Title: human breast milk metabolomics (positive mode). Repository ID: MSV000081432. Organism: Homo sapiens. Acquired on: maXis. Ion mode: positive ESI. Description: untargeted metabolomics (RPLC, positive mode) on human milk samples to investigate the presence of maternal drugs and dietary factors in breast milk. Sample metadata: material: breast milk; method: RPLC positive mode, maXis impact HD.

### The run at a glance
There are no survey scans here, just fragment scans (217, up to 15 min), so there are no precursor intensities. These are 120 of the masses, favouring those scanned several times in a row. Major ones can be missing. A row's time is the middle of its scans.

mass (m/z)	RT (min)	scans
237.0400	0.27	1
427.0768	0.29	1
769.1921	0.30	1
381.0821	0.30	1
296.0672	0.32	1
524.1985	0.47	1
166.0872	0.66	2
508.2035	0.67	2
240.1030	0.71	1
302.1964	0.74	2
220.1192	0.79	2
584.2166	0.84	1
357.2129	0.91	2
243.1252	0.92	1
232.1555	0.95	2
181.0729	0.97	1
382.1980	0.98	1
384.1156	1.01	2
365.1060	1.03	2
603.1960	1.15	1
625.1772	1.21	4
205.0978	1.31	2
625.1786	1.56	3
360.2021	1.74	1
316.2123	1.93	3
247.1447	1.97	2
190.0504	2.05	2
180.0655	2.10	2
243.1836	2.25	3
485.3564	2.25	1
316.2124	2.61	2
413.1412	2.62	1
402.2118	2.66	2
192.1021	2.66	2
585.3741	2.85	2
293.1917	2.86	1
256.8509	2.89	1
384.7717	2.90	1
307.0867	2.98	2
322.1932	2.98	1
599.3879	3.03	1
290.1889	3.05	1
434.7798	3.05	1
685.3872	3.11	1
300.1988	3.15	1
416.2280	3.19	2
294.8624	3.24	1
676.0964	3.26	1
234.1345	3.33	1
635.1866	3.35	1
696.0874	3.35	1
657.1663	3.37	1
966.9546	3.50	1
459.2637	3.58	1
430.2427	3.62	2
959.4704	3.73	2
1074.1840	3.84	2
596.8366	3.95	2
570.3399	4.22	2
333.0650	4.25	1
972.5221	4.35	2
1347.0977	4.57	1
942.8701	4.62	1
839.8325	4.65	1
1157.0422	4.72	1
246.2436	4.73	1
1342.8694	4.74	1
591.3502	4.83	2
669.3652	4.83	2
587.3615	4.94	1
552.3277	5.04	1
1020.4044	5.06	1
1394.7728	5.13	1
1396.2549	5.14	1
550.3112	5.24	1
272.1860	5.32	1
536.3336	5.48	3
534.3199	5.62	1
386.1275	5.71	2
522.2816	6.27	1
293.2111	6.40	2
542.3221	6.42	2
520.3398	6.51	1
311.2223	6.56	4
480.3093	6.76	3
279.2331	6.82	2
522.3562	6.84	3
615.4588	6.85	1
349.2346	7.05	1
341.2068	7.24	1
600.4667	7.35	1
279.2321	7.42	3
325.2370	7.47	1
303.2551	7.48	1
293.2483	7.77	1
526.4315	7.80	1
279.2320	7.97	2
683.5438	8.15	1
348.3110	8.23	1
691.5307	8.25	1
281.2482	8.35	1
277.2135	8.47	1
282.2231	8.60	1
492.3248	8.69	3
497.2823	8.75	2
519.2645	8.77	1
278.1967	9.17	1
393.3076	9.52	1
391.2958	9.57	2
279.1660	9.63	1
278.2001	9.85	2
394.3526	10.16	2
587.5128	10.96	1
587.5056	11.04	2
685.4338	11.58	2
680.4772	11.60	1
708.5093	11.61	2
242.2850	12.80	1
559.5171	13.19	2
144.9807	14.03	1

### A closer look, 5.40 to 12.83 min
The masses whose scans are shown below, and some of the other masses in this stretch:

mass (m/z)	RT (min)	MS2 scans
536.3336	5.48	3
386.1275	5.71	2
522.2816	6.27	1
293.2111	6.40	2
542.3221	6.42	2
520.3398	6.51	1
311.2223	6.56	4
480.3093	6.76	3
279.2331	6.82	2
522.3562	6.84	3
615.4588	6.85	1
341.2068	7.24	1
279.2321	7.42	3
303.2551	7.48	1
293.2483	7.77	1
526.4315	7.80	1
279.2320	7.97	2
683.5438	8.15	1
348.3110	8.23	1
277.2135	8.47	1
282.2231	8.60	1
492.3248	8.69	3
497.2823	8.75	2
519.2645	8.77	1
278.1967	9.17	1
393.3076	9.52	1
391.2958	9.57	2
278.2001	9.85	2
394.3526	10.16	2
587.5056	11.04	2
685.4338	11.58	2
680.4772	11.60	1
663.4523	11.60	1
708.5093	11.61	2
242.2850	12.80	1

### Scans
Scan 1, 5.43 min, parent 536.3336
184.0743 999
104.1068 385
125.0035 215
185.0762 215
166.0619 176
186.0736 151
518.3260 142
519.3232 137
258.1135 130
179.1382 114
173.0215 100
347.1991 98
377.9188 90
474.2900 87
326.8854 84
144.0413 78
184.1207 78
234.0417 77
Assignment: Tentative composition C26H51NO8P+. (p = 0.89).
Annotated peaks:
  518.3260 C26H49NO7P+ (loss of H2O)
  347.1991 C17H32O5P+ (loss of C9H19NO3)
  258.1135 C15H16NO3+
  173.0215 C3H10O6P+
  166.0619 C5H13NO3P+
  144.0413 C2H11NO4P+
  104.1068 C5H14NO+

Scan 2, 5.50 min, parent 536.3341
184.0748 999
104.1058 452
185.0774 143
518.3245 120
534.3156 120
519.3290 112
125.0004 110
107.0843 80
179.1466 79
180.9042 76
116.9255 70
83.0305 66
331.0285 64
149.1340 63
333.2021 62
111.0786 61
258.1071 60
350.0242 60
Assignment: Likely formula C26H50NO8P ([M+H]+, ion C26H51NO8P+). (p = 0.75). Likely class: Glycerophospholipids.
Annotated peaks:
  518.3245 C26H49NO7P+ (loss of H2O)
  149.1340 C11H17+
  125.0004 C2H6O4P+
  107.0843 C8H11+
  104.1058 C5H14NO+

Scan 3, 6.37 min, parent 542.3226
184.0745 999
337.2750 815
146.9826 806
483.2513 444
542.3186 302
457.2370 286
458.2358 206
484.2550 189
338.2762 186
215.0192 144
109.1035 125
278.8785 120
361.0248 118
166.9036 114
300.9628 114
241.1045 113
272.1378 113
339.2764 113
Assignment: Tentative composition C26H50NNaO7P+. (p = 0.56).
Annotated peaks:
  542.3186 C26H50NNaO7P+ (precursor)
  483.2513 C23H41NaO7P+ (loss of C3H9N)
  272.1378 C11H24NNaO3P+
  146.9826 C2H5NaO4P+

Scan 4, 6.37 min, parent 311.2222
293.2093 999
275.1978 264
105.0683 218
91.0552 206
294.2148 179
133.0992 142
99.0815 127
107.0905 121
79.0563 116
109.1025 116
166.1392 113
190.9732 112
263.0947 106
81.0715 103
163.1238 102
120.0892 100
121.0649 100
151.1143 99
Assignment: Likely formula C18H30O4 ([M+H]+, ion C18H31O4+). (p = 0.77).
Annotated peaks:
  293.2093 C18H29O3+ (loss of H2O)
  121.0649 C8H9O+ (loss of C10H22O3)
  109.1025 C8H13+
  99.0815 C6H11O+
  91.0552 C7H7+
  81.0715 C6H9+

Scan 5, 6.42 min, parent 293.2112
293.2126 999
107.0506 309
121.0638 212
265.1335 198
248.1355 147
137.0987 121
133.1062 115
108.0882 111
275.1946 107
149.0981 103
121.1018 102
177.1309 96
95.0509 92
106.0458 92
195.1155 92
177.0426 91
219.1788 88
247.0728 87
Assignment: Tentative composition C18H29O3+.

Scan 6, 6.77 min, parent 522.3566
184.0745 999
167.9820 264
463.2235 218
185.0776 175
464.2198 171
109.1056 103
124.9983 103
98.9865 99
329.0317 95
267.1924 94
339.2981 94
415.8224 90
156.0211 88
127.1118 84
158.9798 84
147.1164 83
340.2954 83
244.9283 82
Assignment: Tentative composition C26H53NO7P+. (p = 0.56).
Annotated peaks:
  147.1164 C11H15+
  127.1118 C8H15O+

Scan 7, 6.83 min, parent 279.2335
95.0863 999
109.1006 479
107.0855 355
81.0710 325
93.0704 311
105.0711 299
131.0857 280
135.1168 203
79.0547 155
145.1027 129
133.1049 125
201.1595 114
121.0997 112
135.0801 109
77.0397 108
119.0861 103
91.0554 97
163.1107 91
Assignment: Probably FA 18:3, C18H30O2, as [M+H]+. (p = 0.79).
Annotated peaks:
  163.1107 C11H15O+ (loss of C7H16O)
  145.1027 C11H13+
  135.1168 C10H15+ (loss of C8H16O2)
  135.0801 C9H11O+ (loss of C9H20O)
  131.0857 C10H11+
  119.0861 C9H11+ (loss of C9H20O2)
  109.1006 C8H13+ (loss of C10H18O2)
  107.0855 C8H11+ (loss of C10H20O2)
  105.0711 C8H9+ (loss of C10H22O2)
  95.0863 C7H11+ (loss of C11H20O2)
  93.0704 C7H9+ (loss of C11H22O2)
  91.0554 C7H7+ (loss of C11H24O2)
  81.0710 C6H9+ (loss of C12H22O2)
  79.0547 C6H7+
  77.0397 C6H5+

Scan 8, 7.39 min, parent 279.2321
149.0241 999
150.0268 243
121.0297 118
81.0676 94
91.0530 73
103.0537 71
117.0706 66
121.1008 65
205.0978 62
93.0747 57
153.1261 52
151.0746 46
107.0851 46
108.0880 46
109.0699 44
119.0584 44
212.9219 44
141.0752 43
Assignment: Tentative composition C18H31O2+. This scan alone may not settle the call. Much of the strong signal is not assigned to this ion.

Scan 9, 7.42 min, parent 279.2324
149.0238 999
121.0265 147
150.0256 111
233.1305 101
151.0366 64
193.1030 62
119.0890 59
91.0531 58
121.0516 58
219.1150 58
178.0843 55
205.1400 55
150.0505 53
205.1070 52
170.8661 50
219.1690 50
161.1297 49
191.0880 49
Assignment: Tentative composition C18H31O2+. This scan alone may not settle the call. Much of the strong signal is not assigned to this ion.

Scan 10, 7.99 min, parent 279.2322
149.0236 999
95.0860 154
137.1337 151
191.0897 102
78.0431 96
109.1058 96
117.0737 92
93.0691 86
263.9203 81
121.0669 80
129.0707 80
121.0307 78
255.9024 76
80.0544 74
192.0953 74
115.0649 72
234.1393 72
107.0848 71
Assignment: Tentative composition C18H31O2+. Much of the strong signal is not assigned to this ion.

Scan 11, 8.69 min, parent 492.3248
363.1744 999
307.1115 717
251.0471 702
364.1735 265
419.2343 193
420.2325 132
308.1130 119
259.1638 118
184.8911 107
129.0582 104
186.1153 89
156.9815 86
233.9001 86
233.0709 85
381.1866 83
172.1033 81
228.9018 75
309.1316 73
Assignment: [M+NH4]+ of C28H43O4P; best candidate, uncertain: bis(2,4-ditert-butylphenyl) hydrogen phosphate, CC(C)(C)c1ccc(OP(=O)(O)Oc2ccc(C(C)(C)C)cc2C(C)(C)C)c(C(C)(C)C)c1. This scan alone may not settle the call. (p = 0.59).
Structure candidates for C28H43O4P [M+NH4]+, most likely first:
  0.59 bis(2,4-ditert-butylphenyl) hydrogen phosphate, CC(C)(C)c1ccc(OP(=O)(O)Oc2ccc(C(C)(C)C)cc2C(C)(C)C)c(C(C)(C)C)c1
  0.03 bis(2,6-ditert-butylphenyl) hydrogen phosphate, CC(C)(C)c1cccc(C(C)(C)C)c1OP(=O)(O)Oc1c(C(C)(C)C)cccc1C(C)(C)C
  0.03 bis(3,5-ditert-butylphenyl) hydrogen phosphate, CC(C)(C)c1cc(OP(=O)(O)Oc2cc(C(C)(C)C)cc(C(C)(C)C)c2)cc(C(C)(C)C)c1
  0.35 other
Annotated peaks:
  420.2325 C23H35NO4P+ (loss of C5H12)
  419.2343 C24H36O4P+ (loss of C4H11N)
  363.1744 C20H28O4P+ (loss of C8H19N)
  307.1115 C16H20O4P+ (loss of C12H27N)
  251.0471 C12H12O4P+

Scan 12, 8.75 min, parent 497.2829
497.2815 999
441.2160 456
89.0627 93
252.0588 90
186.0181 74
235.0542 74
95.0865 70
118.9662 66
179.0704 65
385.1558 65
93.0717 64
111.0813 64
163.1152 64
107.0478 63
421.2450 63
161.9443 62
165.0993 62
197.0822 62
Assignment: Appears at about the same time as scan 11, and together they fit one molecule, C28H43O4P, as [M+NH4]+ there and [M+Na]+ here. So this ion is probably C28H43NaO4P+.

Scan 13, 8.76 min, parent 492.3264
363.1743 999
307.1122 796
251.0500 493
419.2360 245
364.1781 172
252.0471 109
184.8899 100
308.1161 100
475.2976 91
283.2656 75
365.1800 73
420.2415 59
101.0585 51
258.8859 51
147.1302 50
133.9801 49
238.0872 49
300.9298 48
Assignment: [M+NH4]+ of C28H43O4P; best candidate, uncertain: bis(2,4-ditert-butylphenyl) hydrogen phosphate, CC(C)(C)c1ccc(OP(=O)(O)Oc2ccc(C(C)(C)C)cc2C(C)(C)C)c(C(C)(C)C)c1. (p = 0.59).
Structure candidates for C28H43O4P [M+NH4]+, most likely first:
  0.59 bis(2,4-ditert-butylphenyl) hydrogen phosphate, CC(C)(C)c1ccc(OP(=O)(O)Oc2ccc(C(C)(C)C)cc2C(C)(C)C)c(C(C)(C)C)c1
  0.04 bis(2,6-ditert-butylphenyl) hydrogen phosphate, CC(C)(C)c1cccc(C(C)(C)C)c1OP(=O)(O)Oc1c(C(C)(C)C)cccc1C(C)(C)C
  0.03 bis(3,5-ditert-butylphenyl) hydrogen phosphate, CC(C)(C)c1cc(OP(=O)(O)Oc2cc(C(C)(C)C)cc(C(C)(C)C)c2)cc(C(C)(C)C)c1
  0.34 other
Annotated peaks:
  475.2976 C28H44O4P+ (loss of NH3)
  419.2360 C24H36O4P+ (loss of C4H11N)
  363.1743 C20H28O4P+ (loss of C8H19N)
  307.1122 C16H20O4P+ (loss of C12H27N)

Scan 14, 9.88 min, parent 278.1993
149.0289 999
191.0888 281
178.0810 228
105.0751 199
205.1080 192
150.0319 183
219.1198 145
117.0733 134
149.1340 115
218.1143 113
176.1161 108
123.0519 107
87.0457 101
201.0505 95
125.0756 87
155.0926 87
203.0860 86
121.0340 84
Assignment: By mass alone: 87.0457 C4H7O2+.

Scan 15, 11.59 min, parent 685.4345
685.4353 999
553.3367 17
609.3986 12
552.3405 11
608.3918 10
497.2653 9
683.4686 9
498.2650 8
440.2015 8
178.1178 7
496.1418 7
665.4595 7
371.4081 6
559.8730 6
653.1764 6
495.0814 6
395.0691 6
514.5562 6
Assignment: Tentative composition C42H63NaO4P+. Another ion of the same compound would help confirm this.

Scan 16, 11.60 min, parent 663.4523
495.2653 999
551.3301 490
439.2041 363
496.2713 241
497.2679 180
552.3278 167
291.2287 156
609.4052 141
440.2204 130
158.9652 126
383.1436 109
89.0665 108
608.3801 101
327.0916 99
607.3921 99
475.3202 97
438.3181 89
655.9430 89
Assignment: Tentatively Tris(2,4-di-tert-butylphenyl)phosphate, CC(C)(C)c1ccc(OP(=O)(Oc2ccc(C(C)(C)C)cc2C(C)(C)C)Oc2ccc(C(C)(C)C)cc2C(C)(C)C)c(C(C)(C)C)c1 or a related isomer (C42H63O4P, [M+H]+). (p = 0.56). Likely class: Organic phosphoric acids and derivatives.
Structure candidates for C42H63O4P [M+H]+, most likely first:
  0.47 Tris(2,4-di-tert-butylphenyl)phosphate, CC(C)(C)c1ccc(OP(=O)(Oc2ccc(C(C)(C)C)cc2C(C)(C)C)Oc2ccc(C(C)(C)C)cc2C(C)(C)C)c(C(C)(C)C)c1
  0.07 tris(2,6-ditert-butylphenyl) phosphate, CC(C)(C)c1cccc(C(C)(C)C)c1OP(=O)(Oc1c(C(C)(C)C)cccc1C(C)(C)C)Oc1c(C(C)(C)C)cccc1C(C)(C)C
  0.04 tris(2,5-ditert-butylphenyl) phosphate, CC(C)(C)c1ccc(C(C)(C)C)c(OP(=O)(Oc2cc(C(C)(C)C)ccc2C(C)(C)C)Oc2cc(C(C)(C)C)ccc2C(C)(C)C)c1
  0.42 other
Annotated peaks:
  609.4052 C38H58O4P+ (loss of C4H6)
  607.3921 C38H56O4P+ (loss of C4H8)
  551.3301 C34H48O4P+ (loss of C8H16)
  495.2653 C30H40O4P+ (loss of C12H24)
  439.2041 C26H32O4P+
  383.1436 C22H24O4P+

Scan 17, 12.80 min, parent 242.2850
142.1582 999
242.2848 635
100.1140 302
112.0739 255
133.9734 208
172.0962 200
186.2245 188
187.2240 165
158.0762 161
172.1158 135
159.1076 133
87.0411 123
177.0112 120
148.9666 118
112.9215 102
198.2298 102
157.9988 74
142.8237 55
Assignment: [M]+ of C16H36N; best candidate, uncertain: Tetrabutylammonium, CCCC[N+](CCCC)(CCCC)CCCC. Much of the strong signal is not assigned to this ion.

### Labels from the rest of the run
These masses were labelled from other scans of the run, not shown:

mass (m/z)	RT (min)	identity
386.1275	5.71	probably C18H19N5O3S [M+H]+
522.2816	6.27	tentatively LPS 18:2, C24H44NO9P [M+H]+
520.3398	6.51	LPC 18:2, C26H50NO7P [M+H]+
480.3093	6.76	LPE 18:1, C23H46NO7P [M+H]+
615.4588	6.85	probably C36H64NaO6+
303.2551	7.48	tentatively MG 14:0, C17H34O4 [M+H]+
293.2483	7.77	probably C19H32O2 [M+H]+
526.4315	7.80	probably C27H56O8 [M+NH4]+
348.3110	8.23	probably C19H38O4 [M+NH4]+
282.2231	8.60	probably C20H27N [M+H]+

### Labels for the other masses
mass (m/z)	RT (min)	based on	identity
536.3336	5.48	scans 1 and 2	probably C26H50NO8P [M+H]+
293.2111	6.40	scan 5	tentatively C18H29O3+
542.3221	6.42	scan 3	tentatively C26H50NNaO7P+
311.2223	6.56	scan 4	probably C18H30O4 [M+H]+
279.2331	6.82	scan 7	likely FA 18:3, C18H30O2 [M+H]+
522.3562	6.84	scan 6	tentatively C26H53NO7P+
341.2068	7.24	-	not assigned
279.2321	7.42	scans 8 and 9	tentatively C18H31O2+ (the spectrum may be mixed)
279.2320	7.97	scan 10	tentatively C18H31O2+ (the spectrum may be mixed)
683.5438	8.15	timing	probably [2M+Na]+ of the molecule that gives 348.3110 (C19H38O4)
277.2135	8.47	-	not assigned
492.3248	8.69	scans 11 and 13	tentatively bis(2,4-ditert-butylphenyl) hydrogen phosphate, C28H43O4P [M+NH4]+, usually a lab contaminant
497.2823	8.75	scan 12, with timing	probably [M+Na]+ of the molecule that gives 492.3248 (C28H43O4P), usually a lab contaminant
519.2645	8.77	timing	probably [M+2Na-H]+ of the molecule that gives 492.3248 (C28H43O4P), usually a lab contaminant
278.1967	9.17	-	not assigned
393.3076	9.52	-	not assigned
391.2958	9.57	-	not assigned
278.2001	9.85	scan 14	not assigned
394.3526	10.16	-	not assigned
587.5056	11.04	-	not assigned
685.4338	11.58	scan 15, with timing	probably [M+Na]+ of the molecule that gives 663.4523 (tentatively Tris(2,4-di-tert-butylphenyl)phosphate or an isomer), usually a lab contaminant
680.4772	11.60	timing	probably [M+NH4]+ of the molecule that gives 663.4523 (tentatively Tris(2,4-di-tert-butylphenyl)phosphate or an isomer), usually a lab contaminant
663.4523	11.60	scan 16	tentatively Tris(2,4-di-tert-butylphenyl)phosphate or an isomer, C42H63O4P [M+H]+, usually a lab contaminant
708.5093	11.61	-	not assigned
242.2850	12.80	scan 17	tentatively Tetrabutylammonium, C16H36N [M]+ (the spectrum may be mixed), usually a lab contaminant

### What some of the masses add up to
- At 8.23 min, 2 masses probably come from one molecule, C19H38O4: 348.3110 [M+NH4]+ and 683.5438 [2M+Na]+.
- At 8.69 min, 3 masses probably come from one molecule, tentatively bis(2,4-ditert-butylphenyl) hydrogen phosphate (C28H43O4P), usually a lab contaminant: 492.3248 [M+NH4]+, 497.2823 [M+Na]+ and 519.2645 [M+2Na-H]+.
- At 11.60 min, 3 masses probably come from one molecule, tentatively Tris(2,4-di-tert-butylphenyl)phosphate or an isomer (C42H63O4P), usually a lab contaminant: 663.4523 [M+H]+, 685.4338 [M+Na]+ and 680.4772 [M+NH4]+.